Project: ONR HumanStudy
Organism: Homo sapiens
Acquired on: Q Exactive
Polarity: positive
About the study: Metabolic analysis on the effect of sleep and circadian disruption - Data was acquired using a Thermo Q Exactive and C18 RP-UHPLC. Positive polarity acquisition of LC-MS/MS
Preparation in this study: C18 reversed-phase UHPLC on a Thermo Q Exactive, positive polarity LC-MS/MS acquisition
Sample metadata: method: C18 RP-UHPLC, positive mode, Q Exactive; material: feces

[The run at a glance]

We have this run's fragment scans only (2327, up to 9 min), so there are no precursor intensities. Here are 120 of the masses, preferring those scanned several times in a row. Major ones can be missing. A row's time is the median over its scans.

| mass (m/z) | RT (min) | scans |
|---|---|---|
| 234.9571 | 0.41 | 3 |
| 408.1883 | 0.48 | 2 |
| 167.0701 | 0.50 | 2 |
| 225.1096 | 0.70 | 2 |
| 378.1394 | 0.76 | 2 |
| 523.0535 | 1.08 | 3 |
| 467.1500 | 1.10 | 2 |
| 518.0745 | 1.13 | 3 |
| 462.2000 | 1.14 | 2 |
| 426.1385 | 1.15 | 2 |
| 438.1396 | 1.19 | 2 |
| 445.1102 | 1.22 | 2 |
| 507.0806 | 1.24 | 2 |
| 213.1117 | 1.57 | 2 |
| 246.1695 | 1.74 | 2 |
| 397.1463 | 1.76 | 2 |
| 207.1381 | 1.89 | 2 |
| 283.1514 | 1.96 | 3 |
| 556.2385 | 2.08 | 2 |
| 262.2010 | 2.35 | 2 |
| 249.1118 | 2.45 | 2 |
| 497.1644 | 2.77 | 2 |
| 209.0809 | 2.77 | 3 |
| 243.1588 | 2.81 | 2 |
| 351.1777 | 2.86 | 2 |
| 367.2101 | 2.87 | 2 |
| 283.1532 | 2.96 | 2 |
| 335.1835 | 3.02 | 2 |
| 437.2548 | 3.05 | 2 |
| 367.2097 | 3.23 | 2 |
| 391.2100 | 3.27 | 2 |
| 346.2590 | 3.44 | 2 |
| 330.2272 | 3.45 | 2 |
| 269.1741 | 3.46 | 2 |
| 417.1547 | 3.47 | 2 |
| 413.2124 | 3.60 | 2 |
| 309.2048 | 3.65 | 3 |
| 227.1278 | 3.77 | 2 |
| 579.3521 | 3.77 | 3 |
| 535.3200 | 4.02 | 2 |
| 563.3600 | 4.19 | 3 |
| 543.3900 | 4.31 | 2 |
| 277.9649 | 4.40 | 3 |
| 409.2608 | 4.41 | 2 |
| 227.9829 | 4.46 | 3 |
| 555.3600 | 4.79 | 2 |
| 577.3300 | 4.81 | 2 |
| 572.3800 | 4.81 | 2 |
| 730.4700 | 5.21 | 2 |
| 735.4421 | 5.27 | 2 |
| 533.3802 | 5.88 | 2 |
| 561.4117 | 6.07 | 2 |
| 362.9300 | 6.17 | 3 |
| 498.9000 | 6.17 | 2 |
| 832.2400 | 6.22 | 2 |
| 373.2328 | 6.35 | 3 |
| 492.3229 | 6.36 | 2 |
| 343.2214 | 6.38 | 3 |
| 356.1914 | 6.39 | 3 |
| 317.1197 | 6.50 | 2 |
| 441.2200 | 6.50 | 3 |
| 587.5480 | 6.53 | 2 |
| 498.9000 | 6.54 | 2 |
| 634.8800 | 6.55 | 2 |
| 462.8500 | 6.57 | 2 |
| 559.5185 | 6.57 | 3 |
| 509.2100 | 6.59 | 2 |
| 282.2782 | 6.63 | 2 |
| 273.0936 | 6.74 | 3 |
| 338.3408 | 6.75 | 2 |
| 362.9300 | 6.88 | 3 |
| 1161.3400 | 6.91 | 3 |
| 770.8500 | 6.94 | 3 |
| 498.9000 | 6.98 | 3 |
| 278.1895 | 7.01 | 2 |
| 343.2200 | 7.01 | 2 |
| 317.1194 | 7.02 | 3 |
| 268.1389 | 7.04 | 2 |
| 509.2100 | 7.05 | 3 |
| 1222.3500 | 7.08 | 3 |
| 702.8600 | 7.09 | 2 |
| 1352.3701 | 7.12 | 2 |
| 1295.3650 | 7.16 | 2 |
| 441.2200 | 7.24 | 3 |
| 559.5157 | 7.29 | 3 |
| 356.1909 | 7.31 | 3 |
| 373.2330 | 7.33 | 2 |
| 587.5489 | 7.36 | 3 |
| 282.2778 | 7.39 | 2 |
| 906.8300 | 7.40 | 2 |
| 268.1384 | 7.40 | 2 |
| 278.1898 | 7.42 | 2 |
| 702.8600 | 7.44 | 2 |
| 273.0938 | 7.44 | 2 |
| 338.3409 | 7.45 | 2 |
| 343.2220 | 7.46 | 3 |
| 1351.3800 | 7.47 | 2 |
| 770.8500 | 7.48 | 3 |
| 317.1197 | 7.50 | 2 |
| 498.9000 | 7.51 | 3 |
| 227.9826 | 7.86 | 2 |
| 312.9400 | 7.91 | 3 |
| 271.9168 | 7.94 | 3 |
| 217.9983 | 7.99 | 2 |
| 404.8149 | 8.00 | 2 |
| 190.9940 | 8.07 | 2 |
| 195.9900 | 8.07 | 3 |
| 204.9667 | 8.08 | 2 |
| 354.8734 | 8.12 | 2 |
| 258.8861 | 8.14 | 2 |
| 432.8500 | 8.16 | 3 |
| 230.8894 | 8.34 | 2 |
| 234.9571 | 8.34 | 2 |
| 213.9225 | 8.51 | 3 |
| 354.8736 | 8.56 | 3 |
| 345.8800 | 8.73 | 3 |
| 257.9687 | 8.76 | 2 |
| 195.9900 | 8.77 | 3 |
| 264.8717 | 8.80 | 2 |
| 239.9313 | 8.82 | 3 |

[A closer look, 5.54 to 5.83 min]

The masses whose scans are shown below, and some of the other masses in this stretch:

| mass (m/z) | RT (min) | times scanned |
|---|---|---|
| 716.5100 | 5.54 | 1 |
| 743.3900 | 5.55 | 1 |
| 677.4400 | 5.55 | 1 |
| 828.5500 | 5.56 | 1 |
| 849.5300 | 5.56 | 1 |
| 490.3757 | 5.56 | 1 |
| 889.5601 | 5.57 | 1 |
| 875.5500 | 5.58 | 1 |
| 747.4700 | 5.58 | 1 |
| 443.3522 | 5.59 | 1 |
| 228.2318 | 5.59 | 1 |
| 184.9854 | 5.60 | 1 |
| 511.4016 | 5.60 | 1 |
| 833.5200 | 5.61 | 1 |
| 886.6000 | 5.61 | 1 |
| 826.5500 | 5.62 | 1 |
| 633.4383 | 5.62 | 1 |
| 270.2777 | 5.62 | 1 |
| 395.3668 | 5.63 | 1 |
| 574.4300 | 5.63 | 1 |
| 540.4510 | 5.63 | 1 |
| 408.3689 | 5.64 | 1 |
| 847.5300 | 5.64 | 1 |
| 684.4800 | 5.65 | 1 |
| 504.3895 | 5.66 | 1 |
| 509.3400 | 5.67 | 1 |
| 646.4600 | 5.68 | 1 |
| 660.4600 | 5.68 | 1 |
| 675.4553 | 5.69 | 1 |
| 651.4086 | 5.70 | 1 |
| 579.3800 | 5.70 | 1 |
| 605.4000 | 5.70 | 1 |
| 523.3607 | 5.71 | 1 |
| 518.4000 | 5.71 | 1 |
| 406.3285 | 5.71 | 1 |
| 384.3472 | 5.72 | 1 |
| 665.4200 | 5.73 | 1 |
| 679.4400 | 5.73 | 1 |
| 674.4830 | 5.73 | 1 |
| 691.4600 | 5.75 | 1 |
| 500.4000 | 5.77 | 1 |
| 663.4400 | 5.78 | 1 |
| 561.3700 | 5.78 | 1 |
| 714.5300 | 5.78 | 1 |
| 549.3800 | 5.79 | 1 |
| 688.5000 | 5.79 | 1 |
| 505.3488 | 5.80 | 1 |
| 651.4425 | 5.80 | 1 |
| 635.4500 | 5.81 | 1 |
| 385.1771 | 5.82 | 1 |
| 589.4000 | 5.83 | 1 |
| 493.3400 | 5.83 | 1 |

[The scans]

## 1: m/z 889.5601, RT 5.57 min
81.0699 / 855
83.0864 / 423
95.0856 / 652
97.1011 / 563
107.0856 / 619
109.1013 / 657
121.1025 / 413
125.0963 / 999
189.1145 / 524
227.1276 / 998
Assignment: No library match. Formula: undetermined. Fragments with one fitting formula: 121.1025 C9H13+, 109.1013 C8H13+, 107.0856 C8H11+, 97.1011 C7H13+, 95.0856 C7H11+, 83.0864 C6H11+, 81.0699 C6H9+.

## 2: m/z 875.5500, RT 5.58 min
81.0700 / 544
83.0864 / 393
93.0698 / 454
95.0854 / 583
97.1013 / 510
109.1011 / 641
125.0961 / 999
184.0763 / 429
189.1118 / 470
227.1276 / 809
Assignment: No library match. Formula: undetermined. Fragments with one fitting formula: 97.1013 C7H13+, 93.0698 C7H9+, 83.0864 C6H11+, 81.0700 C6H9+.

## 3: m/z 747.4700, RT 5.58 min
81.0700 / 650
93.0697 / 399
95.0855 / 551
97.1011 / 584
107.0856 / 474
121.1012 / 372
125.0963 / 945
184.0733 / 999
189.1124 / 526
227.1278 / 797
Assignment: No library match. Formula candidates: C42H67O11+, score 0.10. Fragments with one fitting formula: 121.1012 C9H13+, 107.0856 C8H11+, 97.1011 C7H13+, 95.0855 C7H11+, 81.0700 C6H9+.

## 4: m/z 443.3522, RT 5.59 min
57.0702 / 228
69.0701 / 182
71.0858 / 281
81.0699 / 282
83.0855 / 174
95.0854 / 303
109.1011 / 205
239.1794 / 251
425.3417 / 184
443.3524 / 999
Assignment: C29H47O3+; most likely C29H46O3 as [M+H]+. No structure assigned. A better scan would help confirm this.
Candidates for C29H46O3 [M+H]+, with the chance of each: 0.07 C=C(C)C1CCC2(C)CCC3(C)C(CCC4C5(C)C(O)OC(=O)C(C)(C)C5CCC43C)C12 | 0.03 CC1(C)CCC23CCC4C5(C)CCC6C(C)(C)C(O)CCC6(C)C5CCC4(OC2=O)C3C1 | 0.90 something else
Fragment ions: 443.3524: C29H47O3+ (precursor) | 425.3417: C29H45O2+ (loss of H2O) | 239.1794: C18H23+ | 109.1011: C8H13+ | 95.0854: C7H11+ | 83.0855: C6H11+ | 81.0699: C6H9+ | 71.0858: C5H11+ | 69.0701: C5H9+ | 57.0702: C4H9+

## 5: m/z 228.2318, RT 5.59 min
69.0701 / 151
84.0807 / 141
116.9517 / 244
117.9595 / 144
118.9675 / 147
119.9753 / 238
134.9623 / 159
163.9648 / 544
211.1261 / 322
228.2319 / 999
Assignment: C14H30NO+; most likely C14H29NO as [M+H]+. No structure assigned. Some main peaks are unassigned, so the spectrum may be mixed.

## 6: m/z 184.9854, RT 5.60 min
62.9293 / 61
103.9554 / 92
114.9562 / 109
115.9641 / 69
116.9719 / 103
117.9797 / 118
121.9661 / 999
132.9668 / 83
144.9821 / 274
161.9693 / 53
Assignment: Reads as inorganic or metal-containing ion.

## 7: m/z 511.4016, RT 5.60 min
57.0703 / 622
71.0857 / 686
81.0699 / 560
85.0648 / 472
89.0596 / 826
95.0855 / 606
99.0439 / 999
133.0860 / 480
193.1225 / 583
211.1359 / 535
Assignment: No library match. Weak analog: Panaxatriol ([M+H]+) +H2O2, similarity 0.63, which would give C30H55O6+. Formula: undetermined. Fragments with one fitting formula: 95.0855 C7H11+, 89.0596 C4H9O2+, 81.0699 C6H9+, 71.0857 C5H11+, 57.0703 C4H9+. Commonly read as 89.0596 (polyethylene glycol unit), though other structures fit.

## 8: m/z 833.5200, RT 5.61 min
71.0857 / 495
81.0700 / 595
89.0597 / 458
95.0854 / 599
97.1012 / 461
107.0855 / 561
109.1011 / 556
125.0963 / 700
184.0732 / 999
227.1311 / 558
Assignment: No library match. Formula: undetermined. Fragments with one fitting formula: 107.0855 C8H11+, 97.1012 C7H13+, 89.0597 C4H9O2+, 81.0700 C6H9+, 71.0857 C5H11+. Commonly read as 89.0597 (polyethylene glycol unit), though other structures fit.

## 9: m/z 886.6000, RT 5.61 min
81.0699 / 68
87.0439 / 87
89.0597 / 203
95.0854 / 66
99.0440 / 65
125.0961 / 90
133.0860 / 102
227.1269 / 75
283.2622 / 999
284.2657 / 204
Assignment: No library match. Formula: undetermined. Fragments with one fitting formula: 89.0597 C4H9O2+, 87.0439 C4H7O2+, 81.0699 C6H9+. Commonly read as 89.0597 (polyethylene glycol unit), though other structures fit.

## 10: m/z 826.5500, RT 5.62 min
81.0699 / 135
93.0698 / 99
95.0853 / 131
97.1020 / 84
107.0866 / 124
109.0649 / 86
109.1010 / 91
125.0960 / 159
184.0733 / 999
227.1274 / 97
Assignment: Best ion formula, uncertain: C43H82NNaO10P+. Another ion of the same compound would help confirm this.
Fragment ions: 109.1010: C8H13+ | 109.0649: C7H9O+ | 107.0866: C8H11+ | 97.1020: C7H13+ | 95.0853: C7H11+ | 93.0698: C7H9+ | 81.0699: C6H9+

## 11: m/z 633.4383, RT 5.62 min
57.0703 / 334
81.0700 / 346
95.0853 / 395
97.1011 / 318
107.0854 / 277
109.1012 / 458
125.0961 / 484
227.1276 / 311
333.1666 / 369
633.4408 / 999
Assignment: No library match. Formula: undetermined. Fragments with one fitting formula: 109.1012 C8H13+, 97.1011 C7H13+, 81.0700 C6H9+, 57.0703 C4H9+.

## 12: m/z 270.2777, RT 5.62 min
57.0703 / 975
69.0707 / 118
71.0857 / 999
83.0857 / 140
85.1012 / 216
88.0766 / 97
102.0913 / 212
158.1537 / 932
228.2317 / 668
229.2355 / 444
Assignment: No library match. Formula candidates: C17H36NO+, score 0.62. Top candidate: [M+H]+ of C17H35NO. Assuming C17H36NO+: assigned product ions: 228.2317 C14H30NO+, 158.1537 C9H20NO+, 102.0913 C5H12NO+, 88.0766 C4H10NO+, 85.1012 C6H13+, 83.0857 C6H11+, 71.0857 C5H11+, 69.0707 C5H9+, 57.0703 C4H9+. Mass differences fit C3H6 to 228.2317.

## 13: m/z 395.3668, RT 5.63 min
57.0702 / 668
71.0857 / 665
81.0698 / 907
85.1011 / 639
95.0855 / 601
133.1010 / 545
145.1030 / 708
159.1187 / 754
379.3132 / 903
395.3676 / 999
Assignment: C29H47+; most likely C29H50O2 as [M+H-2H2O]+. No structure assigned. Class: Steroids and steroid derivatives.
Fragment ions: 395.3676: C29H47+ (precursor) | 133.1010: C10H13+ | 95.0855: C7H11+ | 85.1011: C6H13+ | 81.0698: C6H9+ | 71.0857: C5H11+ | 57.0702: C4H9+

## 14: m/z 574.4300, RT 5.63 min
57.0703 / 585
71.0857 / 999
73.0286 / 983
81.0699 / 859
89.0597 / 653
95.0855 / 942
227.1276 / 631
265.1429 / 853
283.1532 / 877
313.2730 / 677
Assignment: Best ion formula, uncertain: C31H60NO8+. A better scan would help confirm this.
Fragment ions: 313.2730: C19H37O3+ | 283.1532: C15H23O5+ | 265.1429: C15H21O4+ | 227.1276: C12H19O4+ | 95.0855: C7H11+ | 81.0699: C6H9+ | 73.0286: C3H5O2+ | 71.0857: C5H11+ | 57.0703: C4H9+

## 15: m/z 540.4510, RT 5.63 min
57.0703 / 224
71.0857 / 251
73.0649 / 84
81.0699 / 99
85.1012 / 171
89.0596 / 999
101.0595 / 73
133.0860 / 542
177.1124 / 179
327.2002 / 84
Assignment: C28H62NO8+; most likely C28H58O8 as [M+NH4]+. No structure assigned. Class: Organooxygen compounds.
Candidates for C28H58O8 [M+NH4]+, with the chance of each: 0.53 CCCCCCCCCCCCCCOCCOCCOCCOCCOCCOCCOCCO | 0.47 something else
Fragment ions: 327.2002: C14H31O8+ | 101.0595: C5H9O2+ | 85.1012: C6H13+ | 81.0699: C6H9+ | 73.0649: C4H9O+ | 71.0857: C5H11+ | 57.0703: C4H9+

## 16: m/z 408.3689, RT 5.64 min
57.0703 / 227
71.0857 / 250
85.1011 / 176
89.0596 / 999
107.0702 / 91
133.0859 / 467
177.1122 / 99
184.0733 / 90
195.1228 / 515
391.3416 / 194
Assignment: Tentatively 2-[2-[2-(2-tetradecoxyethoxy)ethoxy]ethoxy]ethanol, CCCCCCCCCCCCCCOCCOCCOCCOCCO or a related isomer (C22H46O5, [M+NH4]+).
Fragment ions: 391.3416: C22H47O5+ (loss of NH3) | 195.1228: C8H19O5+ | 107.0702: C4H11O3+ | 85.1011: C6H13+ | 71.0857: C5H11+ | 57.0703: C4H9+

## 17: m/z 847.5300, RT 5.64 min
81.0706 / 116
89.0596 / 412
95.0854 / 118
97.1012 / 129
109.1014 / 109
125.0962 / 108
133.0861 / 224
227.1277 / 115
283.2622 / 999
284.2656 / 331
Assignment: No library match. Formula: undetermined. Fragments with one fitting formula: 109.1014 C8H13+, 97.1012 C7H13+, 89.0596 C4H9O2+, 81.0706 C6H9+. Commonly read as 89.0596 (polyethylene glycol unit), though other structures fit.

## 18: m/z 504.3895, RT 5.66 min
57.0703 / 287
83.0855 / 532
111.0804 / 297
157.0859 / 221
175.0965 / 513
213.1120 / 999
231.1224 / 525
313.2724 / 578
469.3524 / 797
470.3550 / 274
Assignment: C27H54NO7+; most likely C27H50O7 as [M+NH4]+. No structure assigned. Class: Glycerolipids.
Fragment ions: 469.3524: C27H49O6+ (loss of H2O + NH3) | 313.2724: C19H37O3+ | 231.1224: C11H19O5+ | 213.1120: C11H17O4+ | 175.0965: C8H15O4+ | 157.0859: C8H13O3+ | 111.0804: C7H11O+ | 83.0855: C6H11+ | 57.0703: C4H9+

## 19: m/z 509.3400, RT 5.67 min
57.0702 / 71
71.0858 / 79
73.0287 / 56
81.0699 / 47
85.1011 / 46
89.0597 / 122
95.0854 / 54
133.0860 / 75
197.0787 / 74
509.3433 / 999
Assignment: Best ion formula, uncertain: C27H50NaO7+.
Fragment ions: 509.3433: C27H50NaO7+ (precursor) | 197.0787: C8H14NaO4+ | 95.0854: C7H11+ | 85.1011: C6H13+ | 81.0699: C6H9+ | 73.0287: C3H5O2+ | 71.0858: C5H11+ | 57.0702: C4H9+

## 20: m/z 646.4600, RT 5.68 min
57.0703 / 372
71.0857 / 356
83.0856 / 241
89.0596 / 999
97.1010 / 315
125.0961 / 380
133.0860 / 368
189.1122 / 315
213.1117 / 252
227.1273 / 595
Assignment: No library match. Formula: undetermined. Fragments with one fitting formula: 97.1010 C7H13+, 89.0596 C4H9O2+, 83.0856 C6H11+, 71.0857 C5H11+, 57.0703 C4H9+. Commonly read as 89.0596 (polyethylene glycol unit), though other structures fit.

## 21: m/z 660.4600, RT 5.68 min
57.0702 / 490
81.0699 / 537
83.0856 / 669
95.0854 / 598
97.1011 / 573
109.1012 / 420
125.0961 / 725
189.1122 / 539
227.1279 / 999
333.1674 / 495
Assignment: Best ion formula, uncertain: C35H67NO8P+. Another ion of the same compound would help confirm this.
Fragment ions: 227.1279: C12H19O4+ | 189.1122: C9H17O4+ | 109.1012: C8H13+ | 97.1011: C7H13+ | 95.0854: C7H11+ | 83.0856: C6H11+ | 81.0699: C6H9+ | 57.0702: C4H9+

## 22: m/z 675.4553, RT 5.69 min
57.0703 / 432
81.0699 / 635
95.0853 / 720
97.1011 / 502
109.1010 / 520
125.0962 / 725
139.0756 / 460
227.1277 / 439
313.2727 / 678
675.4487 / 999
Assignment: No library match. Formula: undetermined. Fragments with one fitting formula: 97.1011 C7H13+, 81.0699 C6H9+, 57.0703 C4H9+.

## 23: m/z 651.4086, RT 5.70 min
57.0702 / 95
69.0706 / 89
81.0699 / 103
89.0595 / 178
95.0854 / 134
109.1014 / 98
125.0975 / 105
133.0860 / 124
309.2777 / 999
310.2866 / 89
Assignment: Best ion formula, uncertain: C36H59O10+. A better scan would help confirm this.
Fragment ions: 309.2777: C20H37O2+ | 109.1014: C8H13+ | 95.0854: C7H11+ | 81.0699: C6H9+ | 69.0706: C5H9+ | 57.0702: C4H9+

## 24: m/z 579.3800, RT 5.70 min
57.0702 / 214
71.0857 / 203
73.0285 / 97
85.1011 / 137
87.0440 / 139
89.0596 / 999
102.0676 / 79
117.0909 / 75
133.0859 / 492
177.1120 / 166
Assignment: Best ion formula, uncertain: C31H56NaO8+. A better scan would help confirm this.
Fragment ions: 117.0909: C6H13O2+ | 87.0440: C4H7O2+ | 85.1011: C6H13+ | 73.0285: C3H5O2+ | 71.0857: C5H11+ | 57.0702: C4H9+

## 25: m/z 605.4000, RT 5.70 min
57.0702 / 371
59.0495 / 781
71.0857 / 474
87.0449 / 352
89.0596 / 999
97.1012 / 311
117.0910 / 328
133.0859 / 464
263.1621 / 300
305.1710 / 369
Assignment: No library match. Formula: undetermined. Fragments with one fitting formula: 97.1012 C7H13+, 89.0596 C4H9O2+, 87.0449 C4H7O2+, 71.0857 C5H11+, 59.0495 C3H7O+, 57.0702 C4H9+. Commonly read as 89.0596 (polyethylene glycol unit), though other structures fit.

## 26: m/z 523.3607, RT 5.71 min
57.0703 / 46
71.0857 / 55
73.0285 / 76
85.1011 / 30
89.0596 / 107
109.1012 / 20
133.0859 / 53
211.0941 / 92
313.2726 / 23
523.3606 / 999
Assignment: Best ion formula, uncertain: C28H52NaO7+.
Fragment ions: 523.3606: C28H52NaO7+ (precursor) | 313.2726: C19H37O3+ | 211.0941: C9H16NaO4+ | 109.1012: C8H13+ | 85.1011: C6H13+ | 73.0285: C3H5O2+ | 71.0857: C5H11+ | 57.0703: C4H9+

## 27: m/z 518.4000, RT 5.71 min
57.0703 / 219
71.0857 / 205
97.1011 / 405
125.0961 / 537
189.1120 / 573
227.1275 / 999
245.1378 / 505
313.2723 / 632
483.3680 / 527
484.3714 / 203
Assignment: Best ion formula, uncertain: C28H56NO7+.
Fragment ions: 483.3680: C28H51O6+ (loss of H2O + NH3) | 313.2723: C19H37O3+ | 245.1378: C12H21O5+ | 227.1275: C12H19O4+ | 189.1120: C9H17O4+ | 97.1011: C7H13+ | 71.0857: C5H11+ | 57.0703: C4H9+

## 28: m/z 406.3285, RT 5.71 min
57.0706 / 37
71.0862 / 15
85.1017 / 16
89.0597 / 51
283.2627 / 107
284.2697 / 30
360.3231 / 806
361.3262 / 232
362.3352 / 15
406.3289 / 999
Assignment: Best ion formula, uncertain: C25H44NO3+. A better scan would help confirm this.
Candidates for C25H43NO3 [M+H]+, with the chance of each: 0.13 2-amino-3-(4-hexadecoxyphenyl)propanoic acid, CCCCCCCCCCCCCCCCOc1ccc(CC(N)C(=O)O)cc1 | 0.06 2-(hexadecylamino)-3-(4-hydroxyphenyl)propanoic acid, CCCCCCCCCCCCCCCCNC(Cc1ccc(O)cc1)C(=O)O | 0.81 something else
Fragment ions: 406.3289: C25H44NO3+ (precursor) | 360.3231: C24H42NO+ (loss of CH2O2) | 283.2627: C18H35O2+ | 57.0706: C4H9+

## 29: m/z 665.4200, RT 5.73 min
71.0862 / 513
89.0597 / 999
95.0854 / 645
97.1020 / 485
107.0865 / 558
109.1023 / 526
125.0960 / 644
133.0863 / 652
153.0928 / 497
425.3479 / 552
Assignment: Best ion formula, uncertain: C35H62NaO10+.
Fragment ions: 109.1023: C8H13+ | 107.0865: C8H11+ | 97.1020: C7H13+ | 95.0854: C7H11+ | 71.0862: C5H11+

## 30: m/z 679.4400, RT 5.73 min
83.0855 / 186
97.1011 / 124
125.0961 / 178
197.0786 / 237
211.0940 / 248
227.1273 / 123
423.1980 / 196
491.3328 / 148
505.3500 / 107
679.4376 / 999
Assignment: Best ion formula, uncertain: C36H64NaO10+.
Fragment ions: 679.4376: C36H64NaO10+ (precursor) | 423.1980: C20H32NaO8+ | 211.0940: C9H16NaO4+ | 197.0786: C8H14NaO4+ | 97.1011: C7H13+ | 83.0855: C6H11+

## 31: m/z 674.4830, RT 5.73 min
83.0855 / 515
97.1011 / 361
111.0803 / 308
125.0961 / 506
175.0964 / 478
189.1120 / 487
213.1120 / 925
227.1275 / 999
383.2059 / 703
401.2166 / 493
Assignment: Best ion formula, uncertain: C36H68NO10+.
Fragment ions: 401.2166: C20H33O8+ | 227.1275: C12H19O4+ | 213.1120: C11H17O4+ | 189.1120: C9H17O4+ | 175.0964: C8H15O4+ | 111.0803: C7H11O+ | 97.1011: C7H13+ | 83.0855: C6H11+

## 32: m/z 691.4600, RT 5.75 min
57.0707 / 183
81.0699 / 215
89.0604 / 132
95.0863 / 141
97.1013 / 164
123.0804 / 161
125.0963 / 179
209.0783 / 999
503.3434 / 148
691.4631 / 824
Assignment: Best ion formula, uncertain: C34H68NaO12+. Another ion of the same compound would help confirm this.
Fragment ions: 691.4631: C34H68NaO12+ (precursor) | 97.1013: C7H13+ | 95.0863: C7H11+ | 89.0604: C4H9O2+ | 81.0699: C6H9+ | 57.0707: C4H9+

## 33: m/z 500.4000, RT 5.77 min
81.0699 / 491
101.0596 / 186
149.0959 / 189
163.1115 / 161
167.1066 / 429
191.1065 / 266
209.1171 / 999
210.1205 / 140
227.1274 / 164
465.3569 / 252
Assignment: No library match. Formula: undetermined. Fragments with one fitting formula: 81.0699 C6H9+.

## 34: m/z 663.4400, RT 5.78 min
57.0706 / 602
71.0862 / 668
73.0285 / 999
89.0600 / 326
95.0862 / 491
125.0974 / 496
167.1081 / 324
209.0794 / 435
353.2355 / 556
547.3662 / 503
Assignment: Best ion formula, uncertain: C33H68KO10+. Another ion of the same compound would help confirm this.
Fragment ions: 353.2355: C20H33O5+ | 209.0794: C11H13O4+ | 167.1081: C10H15O2+ | 95.0862: C7H11+ | 89.0600: C4H9O2+ | 73.0285: C3H5O2+ | 71.0862: C5H11+ | 57.0706: C4H9+

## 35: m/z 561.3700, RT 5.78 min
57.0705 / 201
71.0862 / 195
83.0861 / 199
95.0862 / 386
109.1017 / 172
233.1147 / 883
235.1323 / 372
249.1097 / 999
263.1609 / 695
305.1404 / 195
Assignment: Best ion formula, uncertain: C31H54NaO7+. Another ion of the same compound would help confirm this.
Fragment ions: 305.1404: C17H21O5+ | 263.1609: C14H24NaO3+ | 233.1147: C12H18NaO3+ | 109.1017: C8H13+ | 95.0862: C7H11+ | 83.0861: C6H11+ | 71.0862: C5H11+ | 57.0705: C4H9+

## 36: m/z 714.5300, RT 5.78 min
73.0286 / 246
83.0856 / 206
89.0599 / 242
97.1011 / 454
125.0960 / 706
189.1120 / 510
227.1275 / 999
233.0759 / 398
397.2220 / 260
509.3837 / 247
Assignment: C36H76NO12+; most likely C36H72O12 as [M+NH4]+. No structure assigned. A better scan would help confirm this.
Fragment ions: 227.1275: C12H19O4+ | 189.1120: C9H17O4+ | 97.1011: C7H13+ | 89.0599: C4H9O2+ | 83.0856: C6H11+ | 73.0286: C3H5O2+

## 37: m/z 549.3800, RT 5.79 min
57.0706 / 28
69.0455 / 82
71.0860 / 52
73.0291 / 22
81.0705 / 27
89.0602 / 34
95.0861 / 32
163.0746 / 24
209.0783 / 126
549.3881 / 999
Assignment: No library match. Formula: undetermined. Fragments with one fitting formula: 95.0861 C7H11+, 89.0602 C4H9O2+, 81.0705 C6H9+, 73.0291 C3H5O2+, 71.0860 C5H11+, 69.0455 C3H5N2+, 57.0706 C4H9+. Commonly read as 89.0602 (polyethylene glycol unit), though other structures fit.

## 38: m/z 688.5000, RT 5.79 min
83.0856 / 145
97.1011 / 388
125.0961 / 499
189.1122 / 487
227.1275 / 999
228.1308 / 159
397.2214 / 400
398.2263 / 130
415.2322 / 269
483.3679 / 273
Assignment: Best ion formula, uncertain: C37H70NO10+.
Fragment ions: 483.3679: C28H51O6+ | 415.2322: C21H35O8+ | 227.1275: C12H19O4+ | 189.1122: C9H17O4+ | 97.1011: C7H13+ | 83.0856: C6H11+

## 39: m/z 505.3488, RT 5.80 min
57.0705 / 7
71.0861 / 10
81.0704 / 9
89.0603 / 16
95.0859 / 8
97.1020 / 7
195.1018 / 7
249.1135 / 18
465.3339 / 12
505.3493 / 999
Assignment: C28H50NaO6+; most likely C28H50O6 as [M+Na]+. No structure assigned. Another ion of the same compound would help confirm this.
Fragment ions: 505.3493: C28H50NaO6+ (precursor) | 249.1135: C14H17O4+ | 195.1018: C11H15O3+ | 97.1020: C7H13+ | 95.0859: C7H11+ | 81.0704: C6H9+ | 71.0861: C5H11+ | 57.0705: C4H9+

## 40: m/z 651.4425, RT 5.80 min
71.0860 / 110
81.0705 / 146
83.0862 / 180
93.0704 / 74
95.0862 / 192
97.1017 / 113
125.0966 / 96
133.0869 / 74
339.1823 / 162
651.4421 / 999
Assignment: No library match. Formula: undetermined. Fragments with one fitting formula: 97.1017 C7H13+, 95.0862 C7H11+, 93.0704 C7H9+, 83.0862 C6H11+, 81.0705 C6H9+, 71.0860 C5H11+.

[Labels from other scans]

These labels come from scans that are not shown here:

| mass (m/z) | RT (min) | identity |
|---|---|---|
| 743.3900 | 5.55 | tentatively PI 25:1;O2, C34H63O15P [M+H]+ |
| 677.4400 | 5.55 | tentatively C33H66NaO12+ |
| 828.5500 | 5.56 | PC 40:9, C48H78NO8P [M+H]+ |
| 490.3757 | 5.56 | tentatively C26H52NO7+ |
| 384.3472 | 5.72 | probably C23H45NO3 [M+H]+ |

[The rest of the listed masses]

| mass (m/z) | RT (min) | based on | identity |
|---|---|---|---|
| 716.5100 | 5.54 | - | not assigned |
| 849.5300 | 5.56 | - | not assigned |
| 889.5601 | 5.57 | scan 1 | not assigned |
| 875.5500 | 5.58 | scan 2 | not assigned |
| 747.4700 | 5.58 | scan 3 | not assigned |
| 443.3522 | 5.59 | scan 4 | probably C29H46O3 [M+H]+ |
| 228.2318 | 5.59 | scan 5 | probably C14H29NO [M+H]+ (the spectrum may be mixed) |
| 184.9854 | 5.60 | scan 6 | probably an inorganic or metal-containing ion |
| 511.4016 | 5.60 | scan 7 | not assigned |
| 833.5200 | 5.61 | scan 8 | not assigned |
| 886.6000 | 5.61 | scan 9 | not assigned |
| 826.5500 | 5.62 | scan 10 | tentatively C43H82NNaO10P+ |
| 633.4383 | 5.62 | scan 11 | not assigned |
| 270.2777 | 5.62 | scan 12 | not assigned |
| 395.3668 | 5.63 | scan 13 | probably C29H50O2 [M+H-2H2O]+ |
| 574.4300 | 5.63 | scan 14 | tentatively C31H60NO8+ |
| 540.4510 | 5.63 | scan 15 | probably C28H58O8 [M+NH4]+ |
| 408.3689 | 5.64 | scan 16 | tentatively 2-[2-[2-(2-tetradecoxyethoxy)ethoxy]ethoxy]ethanol or an isomer, C22H46O5 [M+NH4]+, usually a lab contaminant |
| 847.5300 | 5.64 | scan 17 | not assigned |
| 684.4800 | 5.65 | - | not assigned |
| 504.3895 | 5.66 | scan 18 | probably C27H50O7 [M+NH4]+ |
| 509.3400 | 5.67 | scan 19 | tentatively C27H50NaO7+ |
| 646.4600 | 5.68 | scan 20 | not assigned |
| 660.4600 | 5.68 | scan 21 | tentatively C35H67NO8P+ |
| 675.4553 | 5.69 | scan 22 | not assigned |
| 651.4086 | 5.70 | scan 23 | tentatively C36H59O10+ |
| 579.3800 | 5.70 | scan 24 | tentatively C31H56NaO8+ |
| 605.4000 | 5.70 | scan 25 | not assigned |
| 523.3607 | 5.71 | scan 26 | tentatively C28H52NaO7+ |
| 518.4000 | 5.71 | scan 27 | tentatively C28H56NO7+ |
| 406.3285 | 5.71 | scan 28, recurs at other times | tentatively C25H44NO3+ (perhaps background, or a peak's tail) |
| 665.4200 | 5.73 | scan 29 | tentatively C35H62NaO10+ |
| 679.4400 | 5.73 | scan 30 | tentatively C36H64NaO10+ |
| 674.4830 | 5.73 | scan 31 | tentatively C36H68NO10+ |
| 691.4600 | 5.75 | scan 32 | tentatively C34H68NaO12+ |
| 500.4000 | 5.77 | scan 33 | not assigned |
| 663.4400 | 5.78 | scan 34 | tentatively C33H68KO10+ |
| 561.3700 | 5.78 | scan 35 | tentatively C31H54NaO7+ |
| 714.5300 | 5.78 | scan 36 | probably C36H72O12 [M+NH4]+ |
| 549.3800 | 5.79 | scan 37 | not assigned |
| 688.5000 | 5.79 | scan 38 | tentatively C37H70NO10+ |
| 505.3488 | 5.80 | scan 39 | probably C28H50O6 [M+Na]+ |
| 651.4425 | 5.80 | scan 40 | not assigned |
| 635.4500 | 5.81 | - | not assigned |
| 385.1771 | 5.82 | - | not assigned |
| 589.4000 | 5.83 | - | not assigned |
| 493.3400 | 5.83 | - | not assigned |